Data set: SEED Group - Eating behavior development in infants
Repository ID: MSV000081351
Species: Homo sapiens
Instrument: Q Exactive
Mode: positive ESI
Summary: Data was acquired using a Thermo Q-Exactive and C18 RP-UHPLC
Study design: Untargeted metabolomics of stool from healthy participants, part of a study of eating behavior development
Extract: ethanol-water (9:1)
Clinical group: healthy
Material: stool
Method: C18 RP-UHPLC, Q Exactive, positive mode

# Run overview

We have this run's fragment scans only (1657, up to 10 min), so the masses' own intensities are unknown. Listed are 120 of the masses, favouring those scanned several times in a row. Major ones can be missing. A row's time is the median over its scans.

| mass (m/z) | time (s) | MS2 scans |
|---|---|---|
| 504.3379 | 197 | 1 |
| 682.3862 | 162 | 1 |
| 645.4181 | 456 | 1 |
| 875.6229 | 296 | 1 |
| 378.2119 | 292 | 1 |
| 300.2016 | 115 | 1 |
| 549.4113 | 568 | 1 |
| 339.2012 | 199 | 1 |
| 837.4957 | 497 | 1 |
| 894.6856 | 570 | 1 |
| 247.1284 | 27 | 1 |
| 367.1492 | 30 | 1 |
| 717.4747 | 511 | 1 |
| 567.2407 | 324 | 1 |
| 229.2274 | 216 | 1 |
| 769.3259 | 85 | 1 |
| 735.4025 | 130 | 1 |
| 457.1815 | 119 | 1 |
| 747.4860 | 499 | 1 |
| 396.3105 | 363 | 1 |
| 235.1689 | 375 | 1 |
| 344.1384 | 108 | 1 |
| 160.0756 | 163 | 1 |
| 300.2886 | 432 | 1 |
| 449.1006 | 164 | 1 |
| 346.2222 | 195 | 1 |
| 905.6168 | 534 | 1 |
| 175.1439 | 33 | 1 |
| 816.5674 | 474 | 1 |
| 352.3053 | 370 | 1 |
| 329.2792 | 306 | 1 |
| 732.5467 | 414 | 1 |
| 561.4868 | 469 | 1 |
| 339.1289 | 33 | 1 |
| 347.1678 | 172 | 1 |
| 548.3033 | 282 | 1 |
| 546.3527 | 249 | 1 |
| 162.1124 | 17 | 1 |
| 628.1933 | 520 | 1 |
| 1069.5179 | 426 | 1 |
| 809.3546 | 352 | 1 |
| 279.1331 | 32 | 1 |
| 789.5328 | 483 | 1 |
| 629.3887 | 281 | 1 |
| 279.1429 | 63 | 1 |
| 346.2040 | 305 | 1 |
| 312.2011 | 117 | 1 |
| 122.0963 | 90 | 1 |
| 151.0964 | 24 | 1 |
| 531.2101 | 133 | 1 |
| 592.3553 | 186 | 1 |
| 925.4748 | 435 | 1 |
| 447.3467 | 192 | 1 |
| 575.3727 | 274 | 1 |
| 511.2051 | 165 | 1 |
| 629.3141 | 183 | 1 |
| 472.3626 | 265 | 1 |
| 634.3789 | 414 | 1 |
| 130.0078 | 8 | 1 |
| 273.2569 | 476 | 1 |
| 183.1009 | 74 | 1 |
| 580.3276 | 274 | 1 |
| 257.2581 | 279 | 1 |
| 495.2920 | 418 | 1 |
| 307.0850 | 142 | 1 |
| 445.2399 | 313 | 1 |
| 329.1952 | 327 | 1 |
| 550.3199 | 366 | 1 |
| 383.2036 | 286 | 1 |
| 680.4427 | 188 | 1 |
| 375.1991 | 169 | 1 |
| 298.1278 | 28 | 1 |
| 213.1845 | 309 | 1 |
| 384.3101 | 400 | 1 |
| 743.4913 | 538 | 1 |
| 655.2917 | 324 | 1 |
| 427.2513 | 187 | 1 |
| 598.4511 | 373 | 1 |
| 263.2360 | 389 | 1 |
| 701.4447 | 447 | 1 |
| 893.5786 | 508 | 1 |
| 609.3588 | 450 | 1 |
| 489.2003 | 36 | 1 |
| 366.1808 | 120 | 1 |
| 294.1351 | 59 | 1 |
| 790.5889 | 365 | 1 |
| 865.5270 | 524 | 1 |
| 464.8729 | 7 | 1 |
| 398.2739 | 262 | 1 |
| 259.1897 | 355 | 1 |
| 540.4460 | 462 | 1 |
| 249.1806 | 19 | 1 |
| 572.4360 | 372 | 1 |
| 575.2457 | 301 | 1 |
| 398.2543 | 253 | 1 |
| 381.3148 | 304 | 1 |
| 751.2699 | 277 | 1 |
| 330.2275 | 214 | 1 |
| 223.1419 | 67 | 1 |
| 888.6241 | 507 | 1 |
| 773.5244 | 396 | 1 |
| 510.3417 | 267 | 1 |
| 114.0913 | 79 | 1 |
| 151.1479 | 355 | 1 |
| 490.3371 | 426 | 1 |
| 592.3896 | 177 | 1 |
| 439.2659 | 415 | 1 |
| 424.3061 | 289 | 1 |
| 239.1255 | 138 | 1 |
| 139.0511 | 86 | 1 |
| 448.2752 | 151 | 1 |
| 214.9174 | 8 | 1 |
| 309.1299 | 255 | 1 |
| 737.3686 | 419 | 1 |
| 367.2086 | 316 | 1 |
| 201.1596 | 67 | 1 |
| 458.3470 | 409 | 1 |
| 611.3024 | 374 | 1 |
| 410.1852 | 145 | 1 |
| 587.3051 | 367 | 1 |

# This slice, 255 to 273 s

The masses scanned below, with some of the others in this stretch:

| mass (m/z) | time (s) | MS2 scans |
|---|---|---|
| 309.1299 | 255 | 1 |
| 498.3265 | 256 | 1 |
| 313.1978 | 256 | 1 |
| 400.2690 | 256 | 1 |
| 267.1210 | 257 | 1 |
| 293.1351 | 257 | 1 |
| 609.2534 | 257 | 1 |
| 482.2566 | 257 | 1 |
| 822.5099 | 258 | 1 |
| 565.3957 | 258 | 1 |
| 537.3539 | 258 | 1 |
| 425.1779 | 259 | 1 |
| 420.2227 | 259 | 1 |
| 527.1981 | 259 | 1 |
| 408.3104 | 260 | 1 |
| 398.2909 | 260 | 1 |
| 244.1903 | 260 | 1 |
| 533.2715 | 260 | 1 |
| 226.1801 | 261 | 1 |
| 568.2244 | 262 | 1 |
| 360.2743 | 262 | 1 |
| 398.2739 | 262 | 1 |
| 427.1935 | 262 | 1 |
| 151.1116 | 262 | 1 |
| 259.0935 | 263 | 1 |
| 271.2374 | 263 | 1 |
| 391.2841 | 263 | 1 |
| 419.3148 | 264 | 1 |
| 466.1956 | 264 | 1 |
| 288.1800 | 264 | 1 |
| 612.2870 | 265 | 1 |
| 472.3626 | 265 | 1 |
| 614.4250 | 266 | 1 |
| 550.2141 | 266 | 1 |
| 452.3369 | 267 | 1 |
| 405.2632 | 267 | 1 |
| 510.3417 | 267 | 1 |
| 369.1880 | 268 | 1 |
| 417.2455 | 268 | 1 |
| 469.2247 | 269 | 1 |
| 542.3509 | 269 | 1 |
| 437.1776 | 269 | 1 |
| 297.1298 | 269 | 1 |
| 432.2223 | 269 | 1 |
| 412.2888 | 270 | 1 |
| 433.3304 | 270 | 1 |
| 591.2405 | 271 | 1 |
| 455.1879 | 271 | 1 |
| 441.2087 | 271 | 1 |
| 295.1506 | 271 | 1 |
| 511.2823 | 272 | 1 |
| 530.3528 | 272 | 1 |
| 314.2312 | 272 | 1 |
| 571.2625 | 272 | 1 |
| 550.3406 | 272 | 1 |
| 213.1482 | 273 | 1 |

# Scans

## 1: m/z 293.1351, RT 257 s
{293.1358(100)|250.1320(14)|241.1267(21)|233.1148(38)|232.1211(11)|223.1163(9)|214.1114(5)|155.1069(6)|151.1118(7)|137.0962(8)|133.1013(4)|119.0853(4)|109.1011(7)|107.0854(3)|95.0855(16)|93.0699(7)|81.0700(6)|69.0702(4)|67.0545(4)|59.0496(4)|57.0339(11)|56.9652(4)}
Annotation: Peaks explained: 233.1148 C12H18NaO3+, 137.0962 C9H13O+, 109.1011 C8H13+, 95.0855 C7H11+, 93.0699 C7H9+, 57.0339 C3H5O+. C14H22NaO5+; most likely C14H22O5 as [M+Na]+. No structure assigned. Confidence 0.95.

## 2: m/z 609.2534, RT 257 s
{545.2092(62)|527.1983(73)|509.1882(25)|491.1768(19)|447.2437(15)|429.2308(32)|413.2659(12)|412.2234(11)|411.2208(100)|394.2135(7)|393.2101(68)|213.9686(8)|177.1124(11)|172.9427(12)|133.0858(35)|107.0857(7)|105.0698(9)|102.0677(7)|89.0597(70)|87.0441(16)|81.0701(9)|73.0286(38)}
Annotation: Fragments with one fitting formula: 105.0698 C8H9+, 89.0597 C4H9O2+, 87.0441 C4H7O2+, 81.0701 C6H9+, 73.0286 C3H5O2+. No formula scored well. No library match.

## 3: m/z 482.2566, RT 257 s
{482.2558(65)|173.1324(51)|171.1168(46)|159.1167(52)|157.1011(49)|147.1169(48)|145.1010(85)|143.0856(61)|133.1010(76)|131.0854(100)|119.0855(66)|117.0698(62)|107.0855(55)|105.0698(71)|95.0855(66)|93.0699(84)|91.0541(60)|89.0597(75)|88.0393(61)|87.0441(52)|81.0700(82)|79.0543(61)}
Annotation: Fragment formulas: 145.1010 C11H13+, 131.0854 C10H11+, 105.0698 C8H9+, 95.0855 C7H11+, 93.0699 C7H9+, 81.0700 C6H9+. Ion formula probably C25H40NO6S+. Confidence 0.70.

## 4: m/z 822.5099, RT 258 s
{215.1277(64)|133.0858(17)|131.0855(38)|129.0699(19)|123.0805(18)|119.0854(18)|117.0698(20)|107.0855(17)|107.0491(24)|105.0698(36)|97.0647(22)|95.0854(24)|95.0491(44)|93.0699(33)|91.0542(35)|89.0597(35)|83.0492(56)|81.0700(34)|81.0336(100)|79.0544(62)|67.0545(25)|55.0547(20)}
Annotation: Ion formula probably C48H72NO10+. Another ion of the same compound would help confirm this. Confidence 0.68.

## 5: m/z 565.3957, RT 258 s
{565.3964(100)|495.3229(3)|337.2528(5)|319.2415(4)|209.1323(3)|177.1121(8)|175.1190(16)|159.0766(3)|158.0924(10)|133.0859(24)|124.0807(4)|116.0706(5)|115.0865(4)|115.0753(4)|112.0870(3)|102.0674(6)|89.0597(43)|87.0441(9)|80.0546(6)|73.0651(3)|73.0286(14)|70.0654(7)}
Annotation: Peaks explained: 175.1190 C6H15N4O2+, 158.0924 C6H12N3O2+, 116.0706 C5H10NO2+, 87.0441 C4H7O2+, 73.0286 C3H5O2+, 70.0654 C4H8N+. [M+H]+ of C30H52N4O6; probably Arg-CA, CC(CCC(=O)NC(CCCNC(=N)N)C(=O)O)C1CCC2C3C(O)CC4CC(O)CCC4(C)C3CC(O)C12C or a near isomer. Confidence 0.84. Class: Steroids and steroid derivatives.

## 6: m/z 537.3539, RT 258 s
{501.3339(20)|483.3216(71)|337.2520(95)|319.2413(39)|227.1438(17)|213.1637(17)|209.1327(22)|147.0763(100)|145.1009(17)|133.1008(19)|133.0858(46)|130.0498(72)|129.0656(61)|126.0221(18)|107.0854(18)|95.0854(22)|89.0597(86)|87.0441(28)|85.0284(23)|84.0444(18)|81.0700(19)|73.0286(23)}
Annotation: Peaks explained: 483.3216 C29H43N2O4+, 147.0763 C5H11N2O3+, 130.0498 C5H8NO3+. Level 3: C29H48N2O7 | [M+H]+ | Gln-CA or isomer | CC(CCC(=O)NC(CCC(N)=O)C(=O)O)C1CCC2C3C(O)CC4CC(O)CCC4(C)C3CC(O)C12C The spectrum does not separate it from Gln-aMCA (CC(CCC(=O)NC(CCC(N)=O)C(=O)O)C1CCC2C3C(O)C(O)C4CC(O)CCC4(C)C3CCC12C).

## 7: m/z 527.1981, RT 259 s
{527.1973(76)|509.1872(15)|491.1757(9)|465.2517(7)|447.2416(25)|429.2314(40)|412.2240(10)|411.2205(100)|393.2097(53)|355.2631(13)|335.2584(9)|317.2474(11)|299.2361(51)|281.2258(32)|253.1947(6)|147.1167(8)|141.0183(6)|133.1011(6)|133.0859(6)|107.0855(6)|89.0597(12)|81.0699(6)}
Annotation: Precursor loses H2O to 509.1872, SO3 to 447.2416. Fragments with one fitting formula: 147.1167 C11H15+, 107.0855 C8H11+, 89.0597 C4H9O2+, 81.0699 C6H9+. No formula scored well. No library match.

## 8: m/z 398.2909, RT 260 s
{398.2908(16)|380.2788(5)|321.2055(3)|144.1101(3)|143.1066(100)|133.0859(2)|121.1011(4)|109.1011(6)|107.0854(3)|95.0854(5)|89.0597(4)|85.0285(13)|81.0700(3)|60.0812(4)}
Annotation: Ion formula probably C22H40NO5+. This scan alone may not settle the call. Confidence 0.84.

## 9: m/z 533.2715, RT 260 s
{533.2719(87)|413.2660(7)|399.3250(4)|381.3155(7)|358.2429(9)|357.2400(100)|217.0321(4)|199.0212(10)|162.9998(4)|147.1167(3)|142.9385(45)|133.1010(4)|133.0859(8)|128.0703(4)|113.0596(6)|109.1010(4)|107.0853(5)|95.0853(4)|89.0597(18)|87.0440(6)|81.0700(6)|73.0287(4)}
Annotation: Assigned ions: 357.2400 C21H34NaO3+, 199.0212 C6H8NaO6+, 89.0597 C4H9O2+. C27H42NaO9+; most likely C27H42O9 as [M+Na]+. No structure assigned. Confidence 0.90.

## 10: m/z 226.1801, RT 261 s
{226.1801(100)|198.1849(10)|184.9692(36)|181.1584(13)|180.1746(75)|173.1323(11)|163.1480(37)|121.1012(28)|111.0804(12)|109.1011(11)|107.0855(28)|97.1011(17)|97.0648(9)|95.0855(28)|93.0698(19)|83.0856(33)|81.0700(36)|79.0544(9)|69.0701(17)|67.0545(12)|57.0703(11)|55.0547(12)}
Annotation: Fragment formulas: 180.1746 C12H22N+, 163.1480 C12H19+, 83.0856 C6H11+, 81.0700 C6H9+. The ion is C13H24NO2+. Confidence 1.00.

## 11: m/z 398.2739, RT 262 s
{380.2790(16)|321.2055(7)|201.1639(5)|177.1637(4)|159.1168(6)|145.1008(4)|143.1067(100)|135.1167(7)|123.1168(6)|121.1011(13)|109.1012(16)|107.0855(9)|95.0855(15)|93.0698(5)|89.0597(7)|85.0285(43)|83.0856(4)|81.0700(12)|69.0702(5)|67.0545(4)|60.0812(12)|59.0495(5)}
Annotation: Ion formula probably C18H40NO8+. This scan alone may not settle the call. Confidence 0.87.

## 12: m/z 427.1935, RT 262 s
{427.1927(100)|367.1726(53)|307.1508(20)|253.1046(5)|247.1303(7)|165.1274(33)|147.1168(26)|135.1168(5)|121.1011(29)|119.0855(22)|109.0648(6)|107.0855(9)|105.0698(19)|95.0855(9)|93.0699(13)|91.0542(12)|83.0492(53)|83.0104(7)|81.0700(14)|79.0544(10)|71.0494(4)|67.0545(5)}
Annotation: Assigned ions: 367.1726 C17H28NaO7+, 165.1274 C11H17O+, 147.1168 C11H15+, 121.1011 C9H13+, 119.0855 C9H11+, 83.0492 C5H7O+. C19H32NaO9+; most likely C19H32O9 as [M+Na]+. No structure assigned. Confidence 0.97. Class: Carboxylic acids and derivatives.

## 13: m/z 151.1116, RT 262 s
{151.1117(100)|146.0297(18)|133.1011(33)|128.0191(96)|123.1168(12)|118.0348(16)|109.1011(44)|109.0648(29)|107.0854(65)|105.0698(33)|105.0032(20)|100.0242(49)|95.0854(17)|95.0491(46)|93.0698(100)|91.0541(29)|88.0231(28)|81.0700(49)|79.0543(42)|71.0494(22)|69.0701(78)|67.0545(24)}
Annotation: Fragment formulas: 93.0698 C7H9+, 69.0701 C5H9+. The ion is C10H15O+. Confidence 1.00.

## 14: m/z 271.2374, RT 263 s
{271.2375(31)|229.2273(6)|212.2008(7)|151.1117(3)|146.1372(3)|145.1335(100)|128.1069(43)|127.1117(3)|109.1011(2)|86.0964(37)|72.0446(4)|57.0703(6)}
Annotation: Fragments: 229.2273 C13H29N2O+, 212.2008 C13H26NO+, 145.1335 C7H17N2O+, 128.1069 C7H14NO+, 86.0964 C5H12N+, 57.0703 C4H9+. C15H31N2O2+; most likely C15H30N2O2 as [M+H]+. No structure assigned. Confidence 0.99.
Candidates for C15H30N2O2 [M+H]+, with the chance of each:
  CCCCCCCC(=O)NCCCCCNC(C)=O (in silico) 22%
  not listed 78%

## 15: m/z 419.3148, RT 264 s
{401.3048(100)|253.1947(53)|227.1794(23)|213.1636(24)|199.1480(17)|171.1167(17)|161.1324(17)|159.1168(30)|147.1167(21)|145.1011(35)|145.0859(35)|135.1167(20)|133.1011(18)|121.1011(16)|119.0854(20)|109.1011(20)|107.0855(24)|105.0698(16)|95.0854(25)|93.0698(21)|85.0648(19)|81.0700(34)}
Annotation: Assigned product ions: 401.3048 C26H41O3+, 159.1168 C12H15+, 145.1011 C11H13+. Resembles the [M+H-2H2O]+ spectrum of a known compound (CC(CCC(O)CCO)C1CCC2C3C(O)CC4CC(O)CCC4(C)C3CC(O)C12C, m/z 403.3207); the precursor differs by +O. That gives C26H43O4+. Likely change: an extra oxygen (hydroxylated or oxidized form). The formula is firmer than the structure.

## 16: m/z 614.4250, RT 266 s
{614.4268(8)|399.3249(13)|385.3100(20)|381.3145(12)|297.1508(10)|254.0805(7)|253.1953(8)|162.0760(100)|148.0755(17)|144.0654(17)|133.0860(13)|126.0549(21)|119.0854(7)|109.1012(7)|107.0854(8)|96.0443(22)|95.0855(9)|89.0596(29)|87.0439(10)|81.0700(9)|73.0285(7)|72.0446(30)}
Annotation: Fragments with one fitting formula: 144.0654 C6H10NO3+, 95.0855 C7H11+, 89.0596 C4H9O2+, 87.0439 C4H7O2+, 72.0446 C3H6NO+. No formula scored well. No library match.

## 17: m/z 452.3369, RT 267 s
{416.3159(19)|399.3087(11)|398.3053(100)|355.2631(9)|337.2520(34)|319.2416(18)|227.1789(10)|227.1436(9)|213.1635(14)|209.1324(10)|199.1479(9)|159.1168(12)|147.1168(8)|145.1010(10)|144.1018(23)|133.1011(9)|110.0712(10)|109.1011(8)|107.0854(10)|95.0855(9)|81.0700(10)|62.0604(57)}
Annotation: Fragments: 398.3053 C26H40NO2+, 337.2520 C24H33O+, 144.1018 C7H14NO2+, 62.0604 C2H8NO+. C26H46NO5+; most likely C26H45NO5 as [M+H]+. No structure assigned. Confidence 0.98. Class: Steroids and steroid derivatives.

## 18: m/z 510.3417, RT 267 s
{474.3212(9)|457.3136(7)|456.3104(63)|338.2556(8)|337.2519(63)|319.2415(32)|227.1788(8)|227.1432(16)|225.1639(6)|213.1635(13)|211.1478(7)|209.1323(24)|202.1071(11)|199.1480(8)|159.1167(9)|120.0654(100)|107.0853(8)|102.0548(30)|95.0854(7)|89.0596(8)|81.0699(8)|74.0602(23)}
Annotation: Fragments: 456.3104 C28H42NO4+, 120.0654 C4H10NO3+, 102.0548 C4H8NO2+. Thr-CA, C28H47NO7, [M+H]+, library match (level 2). SMILES CC(O)C(NC(=O)CCC(C)C1CCC2C3C(O)CC4CC(O)CCC4(C)C3CC(O)C12C)C(=O)O

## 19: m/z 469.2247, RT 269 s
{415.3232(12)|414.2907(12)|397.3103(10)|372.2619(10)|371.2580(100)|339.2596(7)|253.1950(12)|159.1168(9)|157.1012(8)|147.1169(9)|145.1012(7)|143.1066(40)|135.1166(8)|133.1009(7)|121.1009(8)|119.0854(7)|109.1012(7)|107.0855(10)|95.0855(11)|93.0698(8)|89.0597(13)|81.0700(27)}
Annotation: Fragments: 371.2580 C24H35O3+, 253.1950 C19H25+, 143.1066 C8H15O2+, 107.0855 C8H11+, 95.0855 C7H11+, 81.0700 C6H9+. Ion formula probably C24H37O7S+. Confidence 0.54.
Candidates for C24H36O7S [M+H]+, with the chance of each:
  CC(CCC(=O)O)C1CCC2C3C(=O)C=C4CC(OS(=O)(=O)O)CCC4(C)C3CCC12C (in silico) 10%
  not listed 90%

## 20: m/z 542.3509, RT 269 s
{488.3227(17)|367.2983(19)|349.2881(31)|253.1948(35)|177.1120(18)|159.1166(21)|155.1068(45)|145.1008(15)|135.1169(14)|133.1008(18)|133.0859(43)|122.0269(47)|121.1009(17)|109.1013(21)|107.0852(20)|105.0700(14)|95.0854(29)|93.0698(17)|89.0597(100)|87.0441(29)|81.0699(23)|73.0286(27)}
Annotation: Fragments: 155.1068 C9H15O2+, 122.0269 C3H8NO2S+. C29H52NO6S+; most likely C29H51NO6S as [M+H]+. No structure assigned. Confidence 0.96. Class: Steroids and steroid derivatives.

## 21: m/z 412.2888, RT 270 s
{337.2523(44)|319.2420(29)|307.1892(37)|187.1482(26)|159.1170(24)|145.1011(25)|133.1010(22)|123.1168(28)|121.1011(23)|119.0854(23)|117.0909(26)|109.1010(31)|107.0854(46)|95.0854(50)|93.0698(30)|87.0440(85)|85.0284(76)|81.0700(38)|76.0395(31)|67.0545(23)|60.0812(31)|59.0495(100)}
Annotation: Fragments with one fitting formula: 107.0854 C8H11+, 95.0854 C7H11+, 87.0440 C4H7O2+, 85.0284 C4H5O2+, 59.0495 C3H7O+. Ranked ion formulas (unconfirmed): C19H42NO8+ 0.16; C23H42NO3S+ 0.12. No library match.

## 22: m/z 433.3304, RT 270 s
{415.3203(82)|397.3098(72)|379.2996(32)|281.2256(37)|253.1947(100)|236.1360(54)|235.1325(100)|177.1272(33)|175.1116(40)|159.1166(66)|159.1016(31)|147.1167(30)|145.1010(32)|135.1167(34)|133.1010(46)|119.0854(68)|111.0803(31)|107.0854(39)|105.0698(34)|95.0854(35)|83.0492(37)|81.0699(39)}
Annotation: Fragments: 415.3203 C27H43O3+, 397.3098 C27H41O2+, 235.1325 C14H19O3+. C27H45O4+; most likely C27H48O6 as [M+H-2H2O]+. No structure assigned. Confidence 0.74. Class: Steroids and steroid derivatives.

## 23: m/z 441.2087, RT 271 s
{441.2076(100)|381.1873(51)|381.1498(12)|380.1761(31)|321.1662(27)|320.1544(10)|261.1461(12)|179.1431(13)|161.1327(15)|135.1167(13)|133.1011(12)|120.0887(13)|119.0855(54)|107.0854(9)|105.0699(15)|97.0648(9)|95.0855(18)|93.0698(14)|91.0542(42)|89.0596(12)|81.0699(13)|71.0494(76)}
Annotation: Peaks explained: 119.0855 C9H11+, 71.0494 C4H7O+. C20H34NaO9+; most likely C20H34O9 as [M+Na]+. No structure assigned. Confidence 0.92. Class: Carboxylic acids and derivatives.

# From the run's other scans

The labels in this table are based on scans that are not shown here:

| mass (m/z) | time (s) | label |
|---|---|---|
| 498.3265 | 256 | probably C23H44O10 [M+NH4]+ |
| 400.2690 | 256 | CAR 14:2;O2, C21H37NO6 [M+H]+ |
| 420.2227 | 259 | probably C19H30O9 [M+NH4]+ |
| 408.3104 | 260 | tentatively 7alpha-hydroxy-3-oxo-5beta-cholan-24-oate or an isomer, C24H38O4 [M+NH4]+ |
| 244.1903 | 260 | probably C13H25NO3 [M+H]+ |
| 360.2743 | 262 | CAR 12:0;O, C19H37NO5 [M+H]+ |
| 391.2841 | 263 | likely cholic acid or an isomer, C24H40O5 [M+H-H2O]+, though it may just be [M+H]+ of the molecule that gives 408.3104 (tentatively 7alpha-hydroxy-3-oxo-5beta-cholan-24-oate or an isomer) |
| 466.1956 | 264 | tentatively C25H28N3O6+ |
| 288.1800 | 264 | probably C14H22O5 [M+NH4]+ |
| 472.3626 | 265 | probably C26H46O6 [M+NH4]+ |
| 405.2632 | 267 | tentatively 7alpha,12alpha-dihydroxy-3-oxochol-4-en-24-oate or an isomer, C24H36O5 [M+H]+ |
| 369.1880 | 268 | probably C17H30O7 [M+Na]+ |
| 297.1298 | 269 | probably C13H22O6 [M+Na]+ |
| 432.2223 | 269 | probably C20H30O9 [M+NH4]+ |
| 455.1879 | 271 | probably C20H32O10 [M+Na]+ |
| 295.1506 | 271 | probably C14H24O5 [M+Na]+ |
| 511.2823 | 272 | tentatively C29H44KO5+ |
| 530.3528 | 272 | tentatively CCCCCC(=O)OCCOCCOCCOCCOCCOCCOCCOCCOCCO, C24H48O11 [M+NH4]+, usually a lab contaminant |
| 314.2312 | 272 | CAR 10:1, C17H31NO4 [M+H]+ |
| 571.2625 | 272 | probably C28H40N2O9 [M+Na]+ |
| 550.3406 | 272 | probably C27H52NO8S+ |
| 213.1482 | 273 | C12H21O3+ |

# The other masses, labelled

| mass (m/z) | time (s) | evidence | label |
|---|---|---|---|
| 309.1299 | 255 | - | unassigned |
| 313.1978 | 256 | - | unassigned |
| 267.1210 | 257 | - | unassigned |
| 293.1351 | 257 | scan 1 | probably C14H22O5 [M+Na]+ |
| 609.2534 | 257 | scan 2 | unassigned |
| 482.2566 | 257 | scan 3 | tentatively C25H40NO6S+ |
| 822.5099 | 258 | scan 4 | tentatively C48H72NO10+ |
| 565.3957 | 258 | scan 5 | likely Arg-CA or an isomer, C30H52N4O6 [M+H]+ |
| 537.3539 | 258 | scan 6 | tentatively Gln-CA or an isomer, C29H48N2O7 [M+H]+ |
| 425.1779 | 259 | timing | probably [M+Na]+ of the molecule that gives 420.2227 (C19H30O9) |
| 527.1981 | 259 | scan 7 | unassigned |
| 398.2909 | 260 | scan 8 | tentatively C22H40NO5+ |
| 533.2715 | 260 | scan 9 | probably C27H42O9 [M+Na]+ |
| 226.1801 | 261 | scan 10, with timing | probably [M+H-H2O]+ of the molecule that gives 244.1903 (C13H25NO3) |
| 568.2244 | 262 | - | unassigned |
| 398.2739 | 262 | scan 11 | tentatively C18H40NO8+ |
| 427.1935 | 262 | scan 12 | probably C19H32O9 [M+Na]+ |
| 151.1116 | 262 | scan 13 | C10H15O+ |
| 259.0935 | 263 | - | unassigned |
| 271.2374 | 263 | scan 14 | probably C15H30N2O2 [M+H]+ |
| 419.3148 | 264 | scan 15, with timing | probably [M+H-2H2O]+ of the molecule that gives 472.3626 (C26H46O6) |
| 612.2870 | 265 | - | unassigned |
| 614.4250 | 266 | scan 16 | unassigned |
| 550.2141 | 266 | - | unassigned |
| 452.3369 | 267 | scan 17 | probably C26H45NO5 [M+H]+ |
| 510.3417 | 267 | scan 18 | putatively Thr-CA, C28H47NO7 [M+H]+ |
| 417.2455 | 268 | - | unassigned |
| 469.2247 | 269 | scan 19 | tentatively C24H37O7S+ |
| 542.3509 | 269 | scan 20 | probably C29H51NO6S [M+H]+ |
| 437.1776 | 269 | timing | probably [M+Na]+ of the molecule that gives 432.2223 (C20H30O9) |
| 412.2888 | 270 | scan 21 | unassigned |
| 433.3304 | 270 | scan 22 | probably C27H48O6 [M+H-2H2O]+ |
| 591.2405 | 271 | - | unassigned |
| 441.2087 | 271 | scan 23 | probably C20H34O9 [M+Na]+ |

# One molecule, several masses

- At 259 s, 2 masses probably come from one molecule, C19H30O9: 420.2227 [M+NH4]+ and 425.1779 [M+Na]+.
- At 260 s, 2 masses probably come from one molecule, C13H25NO3: 244.1903 [M+H]+ and 226.1801 [M+H-H2O]+.
- At 265 s, 2 masses probably come from one molecule, C26H46O6: 472.3626 [M+NH4]+ and 419.3148 [M+H-2H2O]+.
- At 269 s, 2 masses probably come from one molecule, C20H30O9: 432.2223 [M+NH4]+ and 437.1776 [M+Na]+.